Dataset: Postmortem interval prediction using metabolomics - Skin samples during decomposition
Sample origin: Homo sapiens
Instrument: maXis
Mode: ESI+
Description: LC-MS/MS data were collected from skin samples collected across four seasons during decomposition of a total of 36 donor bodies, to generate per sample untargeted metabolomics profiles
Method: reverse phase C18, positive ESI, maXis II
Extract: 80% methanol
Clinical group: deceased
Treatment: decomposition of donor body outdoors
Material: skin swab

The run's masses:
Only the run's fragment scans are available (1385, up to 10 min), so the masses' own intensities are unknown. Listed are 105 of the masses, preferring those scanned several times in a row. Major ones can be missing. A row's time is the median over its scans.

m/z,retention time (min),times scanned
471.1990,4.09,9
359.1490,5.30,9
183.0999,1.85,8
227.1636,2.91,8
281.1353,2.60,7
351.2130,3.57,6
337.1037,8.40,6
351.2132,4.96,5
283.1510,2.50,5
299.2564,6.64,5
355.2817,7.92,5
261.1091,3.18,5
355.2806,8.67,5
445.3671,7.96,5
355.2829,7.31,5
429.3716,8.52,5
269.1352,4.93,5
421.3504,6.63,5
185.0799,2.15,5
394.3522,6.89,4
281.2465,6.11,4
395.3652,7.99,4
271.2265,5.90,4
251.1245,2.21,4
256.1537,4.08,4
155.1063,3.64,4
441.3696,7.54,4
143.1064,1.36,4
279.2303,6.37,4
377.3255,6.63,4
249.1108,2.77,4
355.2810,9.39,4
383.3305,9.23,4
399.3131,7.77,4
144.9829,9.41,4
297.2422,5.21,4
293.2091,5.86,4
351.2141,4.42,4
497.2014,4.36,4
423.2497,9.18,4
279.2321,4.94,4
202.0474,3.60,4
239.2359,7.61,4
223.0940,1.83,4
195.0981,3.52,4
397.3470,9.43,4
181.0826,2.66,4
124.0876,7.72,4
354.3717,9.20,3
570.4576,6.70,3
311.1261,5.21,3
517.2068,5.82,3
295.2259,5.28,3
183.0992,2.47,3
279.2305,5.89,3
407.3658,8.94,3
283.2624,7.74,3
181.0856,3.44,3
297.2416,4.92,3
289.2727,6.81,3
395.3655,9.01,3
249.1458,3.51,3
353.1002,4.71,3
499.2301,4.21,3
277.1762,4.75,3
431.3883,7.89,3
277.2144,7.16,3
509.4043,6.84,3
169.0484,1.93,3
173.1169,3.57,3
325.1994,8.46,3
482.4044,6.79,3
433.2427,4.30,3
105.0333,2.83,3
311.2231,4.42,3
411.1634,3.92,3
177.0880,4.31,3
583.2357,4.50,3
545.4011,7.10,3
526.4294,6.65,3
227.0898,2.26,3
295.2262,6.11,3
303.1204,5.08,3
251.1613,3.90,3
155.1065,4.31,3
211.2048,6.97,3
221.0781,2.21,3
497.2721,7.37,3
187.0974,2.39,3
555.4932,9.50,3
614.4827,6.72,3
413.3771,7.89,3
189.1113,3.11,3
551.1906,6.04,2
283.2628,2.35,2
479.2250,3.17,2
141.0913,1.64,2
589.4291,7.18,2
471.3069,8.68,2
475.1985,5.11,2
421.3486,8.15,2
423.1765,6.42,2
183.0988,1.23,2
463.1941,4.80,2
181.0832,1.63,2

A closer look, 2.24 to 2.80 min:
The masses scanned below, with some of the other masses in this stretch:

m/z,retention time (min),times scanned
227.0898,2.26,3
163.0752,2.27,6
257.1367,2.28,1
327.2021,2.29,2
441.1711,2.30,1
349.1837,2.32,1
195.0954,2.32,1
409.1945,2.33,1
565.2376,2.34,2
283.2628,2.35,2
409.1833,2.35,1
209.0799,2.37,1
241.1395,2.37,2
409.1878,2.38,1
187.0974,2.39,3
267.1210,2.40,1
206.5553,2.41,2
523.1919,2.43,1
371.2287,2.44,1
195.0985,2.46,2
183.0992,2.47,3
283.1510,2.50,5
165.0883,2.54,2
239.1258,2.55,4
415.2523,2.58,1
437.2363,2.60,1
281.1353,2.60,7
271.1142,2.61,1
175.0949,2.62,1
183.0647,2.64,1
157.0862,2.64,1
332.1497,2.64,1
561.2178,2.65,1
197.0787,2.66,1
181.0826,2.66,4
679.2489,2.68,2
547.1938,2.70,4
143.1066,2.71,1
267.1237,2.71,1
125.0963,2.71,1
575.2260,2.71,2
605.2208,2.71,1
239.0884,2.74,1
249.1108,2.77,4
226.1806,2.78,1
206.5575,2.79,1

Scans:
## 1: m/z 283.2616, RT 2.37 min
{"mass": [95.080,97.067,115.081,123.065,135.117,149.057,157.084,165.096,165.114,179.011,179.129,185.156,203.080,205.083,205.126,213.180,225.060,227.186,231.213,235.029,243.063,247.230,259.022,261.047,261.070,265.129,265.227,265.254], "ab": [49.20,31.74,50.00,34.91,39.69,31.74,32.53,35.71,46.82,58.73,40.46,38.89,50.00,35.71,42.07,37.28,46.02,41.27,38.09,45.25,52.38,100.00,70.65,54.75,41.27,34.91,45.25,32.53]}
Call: Tentative composition C18H35O2+.

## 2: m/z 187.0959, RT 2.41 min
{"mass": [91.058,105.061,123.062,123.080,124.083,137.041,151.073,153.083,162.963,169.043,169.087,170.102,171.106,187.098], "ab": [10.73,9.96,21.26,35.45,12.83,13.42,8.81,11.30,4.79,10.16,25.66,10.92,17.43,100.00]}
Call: Tentative composition C9H15O4+.

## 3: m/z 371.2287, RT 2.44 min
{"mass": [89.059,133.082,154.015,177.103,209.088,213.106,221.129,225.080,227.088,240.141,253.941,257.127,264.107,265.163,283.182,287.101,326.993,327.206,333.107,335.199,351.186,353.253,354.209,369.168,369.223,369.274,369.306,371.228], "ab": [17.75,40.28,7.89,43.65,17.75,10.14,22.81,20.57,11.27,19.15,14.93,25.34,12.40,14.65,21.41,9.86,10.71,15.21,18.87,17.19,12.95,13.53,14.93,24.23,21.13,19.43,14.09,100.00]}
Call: Tentative composition C16H35O9+. This scan alone may not settle the call. Much of the strong signal is not assigned to this ion.

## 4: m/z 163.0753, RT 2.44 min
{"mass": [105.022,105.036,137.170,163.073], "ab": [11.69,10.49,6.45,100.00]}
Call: The ion is C10H11O2+. This scan alone may not settle the call.

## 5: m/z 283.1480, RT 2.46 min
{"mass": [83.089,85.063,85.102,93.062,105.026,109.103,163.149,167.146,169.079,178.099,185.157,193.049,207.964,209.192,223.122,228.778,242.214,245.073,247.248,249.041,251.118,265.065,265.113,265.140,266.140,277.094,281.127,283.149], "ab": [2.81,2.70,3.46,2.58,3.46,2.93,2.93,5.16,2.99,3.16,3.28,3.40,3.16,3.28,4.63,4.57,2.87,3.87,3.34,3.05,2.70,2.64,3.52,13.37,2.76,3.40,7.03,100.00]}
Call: Losses from the precursor: H2O to 265.140. Small ions: 163.149 C12H19+, 85.102 C6H13+.

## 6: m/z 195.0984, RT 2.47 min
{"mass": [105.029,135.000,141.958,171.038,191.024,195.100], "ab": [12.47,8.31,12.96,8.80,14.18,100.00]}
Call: Tentative composition C9H16NaO3+. This scan alone may not settle the call.

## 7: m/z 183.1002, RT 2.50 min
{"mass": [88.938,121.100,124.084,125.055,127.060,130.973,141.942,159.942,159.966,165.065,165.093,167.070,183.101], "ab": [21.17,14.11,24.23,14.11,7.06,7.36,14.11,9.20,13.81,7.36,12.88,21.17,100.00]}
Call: Tentative composition C10H15O3+. This scan alone may not settle the call.

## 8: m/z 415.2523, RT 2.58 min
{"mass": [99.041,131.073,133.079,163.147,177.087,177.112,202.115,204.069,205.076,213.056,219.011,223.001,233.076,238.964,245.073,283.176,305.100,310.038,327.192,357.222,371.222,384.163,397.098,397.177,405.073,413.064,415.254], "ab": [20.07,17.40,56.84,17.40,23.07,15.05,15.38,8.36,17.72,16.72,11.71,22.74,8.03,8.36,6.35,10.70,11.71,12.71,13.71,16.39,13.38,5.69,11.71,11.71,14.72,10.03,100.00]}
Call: Tentative composition C18H39O10+. This scan alone may not settle the call. Much of the strong signal is not assigned to this ion.

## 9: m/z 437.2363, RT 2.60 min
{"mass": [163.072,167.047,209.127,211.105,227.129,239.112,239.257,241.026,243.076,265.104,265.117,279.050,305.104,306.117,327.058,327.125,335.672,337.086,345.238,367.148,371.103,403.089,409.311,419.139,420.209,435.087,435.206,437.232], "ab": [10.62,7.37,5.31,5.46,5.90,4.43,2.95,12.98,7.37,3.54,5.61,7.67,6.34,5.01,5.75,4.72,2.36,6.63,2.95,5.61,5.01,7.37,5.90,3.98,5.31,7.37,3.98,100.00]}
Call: The ion is C18H38NaO10+. Another ion of the same compound would help confirm this.

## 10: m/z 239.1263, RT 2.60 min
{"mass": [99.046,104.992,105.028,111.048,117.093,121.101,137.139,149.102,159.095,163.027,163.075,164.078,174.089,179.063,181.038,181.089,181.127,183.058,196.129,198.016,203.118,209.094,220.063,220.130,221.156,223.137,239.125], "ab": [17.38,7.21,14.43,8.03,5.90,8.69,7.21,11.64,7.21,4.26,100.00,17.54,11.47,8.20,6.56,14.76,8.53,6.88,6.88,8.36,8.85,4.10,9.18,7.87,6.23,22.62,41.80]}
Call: Tentative composition C13H19O4+. This scan alone may not settle the call. Estimated probability 0.80.
Fragment ions:
  m/z 99.046 C5H7O2+
  m/z 117.093 C6H13O2+
  m/z 121.101 C9H13+
  m/z 163.075 C10H11O2+ (loss of C3H8O2)
  m/z 239.125 C13H19O4+ (precursor)

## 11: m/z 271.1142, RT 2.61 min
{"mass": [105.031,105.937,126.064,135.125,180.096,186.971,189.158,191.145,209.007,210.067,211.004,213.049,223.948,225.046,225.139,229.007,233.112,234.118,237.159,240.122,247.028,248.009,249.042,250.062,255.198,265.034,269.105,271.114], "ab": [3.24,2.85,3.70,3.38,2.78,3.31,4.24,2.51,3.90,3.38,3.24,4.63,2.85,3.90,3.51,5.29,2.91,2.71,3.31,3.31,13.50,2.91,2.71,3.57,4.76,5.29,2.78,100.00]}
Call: The ion is C11H20NaO6+. Another ion of the same compound would help confirm this.

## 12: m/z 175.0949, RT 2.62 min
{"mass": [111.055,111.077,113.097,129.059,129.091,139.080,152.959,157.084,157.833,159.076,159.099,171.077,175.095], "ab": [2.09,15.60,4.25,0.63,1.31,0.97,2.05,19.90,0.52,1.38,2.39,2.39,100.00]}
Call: Tentative composition C8H15O4+.

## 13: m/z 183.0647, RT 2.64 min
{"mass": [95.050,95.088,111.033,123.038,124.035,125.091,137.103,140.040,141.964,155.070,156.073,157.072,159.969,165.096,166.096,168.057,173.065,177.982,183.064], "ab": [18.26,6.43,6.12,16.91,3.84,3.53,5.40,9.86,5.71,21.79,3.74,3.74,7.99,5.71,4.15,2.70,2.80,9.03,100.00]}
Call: Tentative composition C9H11O4+.

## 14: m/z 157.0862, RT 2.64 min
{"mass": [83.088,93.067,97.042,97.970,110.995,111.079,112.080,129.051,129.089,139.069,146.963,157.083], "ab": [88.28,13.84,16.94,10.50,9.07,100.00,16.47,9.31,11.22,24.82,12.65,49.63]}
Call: The ion is C8H13O3+. This scan alone may not settle the call. Much of the strong signal is not assigned to this ion.

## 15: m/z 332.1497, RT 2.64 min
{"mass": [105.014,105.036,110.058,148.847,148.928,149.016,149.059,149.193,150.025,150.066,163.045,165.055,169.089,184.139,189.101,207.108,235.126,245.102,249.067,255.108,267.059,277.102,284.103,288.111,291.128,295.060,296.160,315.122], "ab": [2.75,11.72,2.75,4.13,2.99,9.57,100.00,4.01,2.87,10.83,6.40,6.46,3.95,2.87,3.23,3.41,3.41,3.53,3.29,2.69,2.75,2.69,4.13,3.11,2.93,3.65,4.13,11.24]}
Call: Ion C18H22NO5+, likely [M+NH4]+ of C18H18O5; structure open. Estimated probability 0.70.
Structure candidates for C18H18O5 [M+NH4]+, most likely first:
  Diethylene glycol dibenzoate, O=C(OCCOCCOC(=O)c1ccccc1)c1ccccc1 (37%)
  none of these (63%)
Fragment ions:
  m/z 149.059 C9H9O2+
  m/z 165.055 C9H9O3+
  m/z 315.122 C18H19O5+ (loss of NH3)

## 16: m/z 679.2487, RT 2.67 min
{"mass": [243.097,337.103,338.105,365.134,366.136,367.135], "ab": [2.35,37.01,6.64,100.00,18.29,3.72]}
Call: Candidate ion formulas, none certain: C33H44O13P+ 0.18.

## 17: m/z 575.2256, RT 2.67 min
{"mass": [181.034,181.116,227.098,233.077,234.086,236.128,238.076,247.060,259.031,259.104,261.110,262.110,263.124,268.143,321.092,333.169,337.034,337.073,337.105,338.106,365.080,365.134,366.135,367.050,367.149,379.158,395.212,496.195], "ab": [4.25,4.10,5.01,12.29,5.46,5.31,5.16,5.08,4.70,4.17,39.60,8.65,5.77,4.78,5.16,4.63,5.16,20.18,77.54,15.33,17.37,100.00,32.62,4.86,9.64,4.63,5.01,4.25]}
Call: Ion C31H36NaO9+, likely [M+Na]+ of C31H36O9; structure open. This scan alone may not settle the call. Estimated probability 0.71.
Fragment ions:
  m/z 181.034 C5H9O7+
  m/z 233.077 C11H14NaO4+
  m/z 259.104 C8H19O9+
  m/z 263.124 C13H20NaO4+
  m/z 337.073 C19H13O6+
  m/z 365.134 C20H22NaO5+
  m/z 367.149 C20H24NaO5+
  m/z 379.158 C23H23O5+

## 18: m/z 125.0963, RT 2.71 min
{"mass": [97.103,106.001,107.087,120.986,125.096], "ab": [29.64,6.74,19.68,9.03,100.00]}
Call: Ion C8H13O+, likely [M+H]+ of C8H12O; structure open. Estimated probability 0.79.
Structure candidates for C8H12O [M+H]+, most likely first:
  3,4,4-Trimethyl-2-cyclopenten-1-one, CC1=CC(=O)CC1(C)C (9%)
  2,3,4-trimethylcyclopent-2-en-1-one, CC1=C(C)C(C)CC1=O (4%)
  2,3,5-trimethylcyclopent-2-en-1-one, CC1=C(C)C(=O)C(C)C1 (3%)
  none of these (84%)
Fragment ions:
  m/z 97.103 C7H13+ (loss of CO)
  m/z 107.087 C8H11+ (loss of H2O)
  m/z 125.096 C8H13O+ (precursor)

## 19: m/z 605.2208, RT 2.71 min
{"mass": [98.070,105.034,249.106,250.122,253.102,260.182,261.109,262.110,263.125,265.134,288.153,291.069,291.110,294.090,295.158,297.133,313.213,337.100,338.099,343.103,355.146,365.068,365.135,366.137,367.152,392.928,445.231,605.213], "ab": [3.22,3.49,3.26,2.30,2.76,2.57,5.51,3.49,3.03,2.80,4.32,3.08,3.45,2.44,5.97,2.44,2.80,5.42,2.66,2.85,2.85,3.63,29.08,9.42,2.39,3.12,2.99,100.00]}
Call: Tentatively Lyoniresinol 9'-glucoside, COc1cc(C2c3c(cc(OC)c(O)c3OC)CC(CO)C2COC2OC(CO)C(O)C(O)C2O)cc(OC)c1O or a related isomer (C28H38O13, [M+Na]+). This scan alone may not settle the call. Estimated probability 0.52.
Fragment ions:
  m/z 105.034 C7H5O+
  m/z 261.109 C13H18NaO4+
  m/z 291.110 C12H19O8+
  m/z 313.213 C19H30NaO2+
  m/z 337.100 C9H21O13+
  m/z 365.135 C20H22NaO5+

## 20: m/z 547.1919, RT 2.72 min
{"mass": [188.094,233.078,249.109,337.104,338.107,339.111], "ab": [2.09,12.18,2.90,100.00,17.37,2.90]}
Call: Candidate ion formulas, none certain: C26H31N2O11+ 0.09.

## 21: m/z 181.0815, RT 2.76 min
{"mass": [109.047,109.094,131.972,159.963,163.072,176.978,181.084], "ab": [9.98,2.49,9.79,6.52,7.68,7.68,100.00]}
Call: Tentative composition C8H14NaO3+. Another ion of the same compound would help confirm this.

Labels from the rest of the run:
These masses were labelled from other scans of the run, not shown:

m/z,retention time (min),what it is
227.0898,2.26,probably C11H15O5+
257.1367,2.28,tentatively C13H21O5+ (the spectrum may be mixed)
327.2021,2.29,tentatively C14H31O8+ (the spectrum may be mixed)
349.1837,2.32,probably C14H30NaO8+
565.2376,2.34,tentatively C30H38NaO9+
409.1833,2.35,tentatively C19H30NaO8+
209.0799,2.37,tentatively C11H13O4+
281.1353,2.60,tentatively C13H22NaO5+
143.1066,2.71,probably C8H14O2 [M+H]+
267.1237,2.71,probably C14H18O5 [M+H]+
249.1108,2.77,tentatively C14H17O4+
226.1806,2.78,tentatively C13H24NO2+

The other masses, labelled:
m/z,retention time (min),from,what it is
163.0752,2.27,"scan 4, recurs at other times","probably C10H11O2+ (perhaps background, or a peak's tail)"
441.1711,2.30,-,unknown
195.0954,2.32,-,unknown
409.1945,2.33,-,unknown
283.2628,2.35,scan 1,tentatively C18H35O2+
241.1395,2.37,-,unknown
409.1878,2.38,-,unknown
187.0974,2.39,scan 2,tentatively C9H15O4+
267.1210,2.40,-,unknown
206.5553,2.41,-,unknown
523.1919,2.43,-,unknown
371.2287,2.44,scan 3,tentatively C16H35O9+ (the spectrum may be mixed)
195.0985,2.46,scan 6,tentatively C9H16NaO3+
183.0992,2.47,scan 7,tentatively C10H15O3+
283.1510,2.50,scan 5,unknown
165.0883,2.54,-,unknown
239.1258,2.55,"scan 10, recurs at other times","tentatively C13H19O4+ (perhaps background, or a peak's tail)"
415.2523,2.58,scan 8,tentatively C18H39O10+ (the spectrum may be mixed)
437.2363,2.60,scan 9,probably C18H38NaO10+
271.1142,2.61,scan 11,probably C11H20NaO6+
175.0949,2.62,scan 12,tentatively C8H15O4+
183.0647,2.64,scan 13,tentatively C9H11O4+
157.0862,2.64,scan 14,probably C8H13O3+ (the spectrum may be mixed)
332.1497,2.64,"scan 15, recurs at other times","probably C18H18O5 [M+NH4]+ (perhaps background, or a peak's tail)"
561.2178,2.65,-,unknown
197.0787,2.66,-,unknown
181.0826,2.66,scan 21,tentatively C8H14NaO3+
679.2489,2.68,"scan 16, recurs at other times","unknown (perhaps background, or a peak's tail)"
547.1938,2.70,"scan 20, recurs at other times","unknown (perhaps background, or a peak's tail)"
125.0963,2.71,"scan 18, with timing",probably [M+H-H2O]+ of the molecule that gives 143.1066 (C8H14O2)
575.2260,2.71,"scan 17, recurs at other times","probably C31H36O9 [M+Na]+ (perhaps background, or a peak's tail)"
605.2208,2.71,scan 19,"tentatively Lyoniresinol 9'-glucoside or an isomer, C28H38O13 [M+Na]+"
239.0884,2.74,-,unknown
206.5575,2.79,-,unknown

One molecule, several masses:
- At 2.71 min, 2 masses probably come from one molecule, C8H14O2: 143.1066 [M+H]+ and 125.0963 [M+H-H2O]+.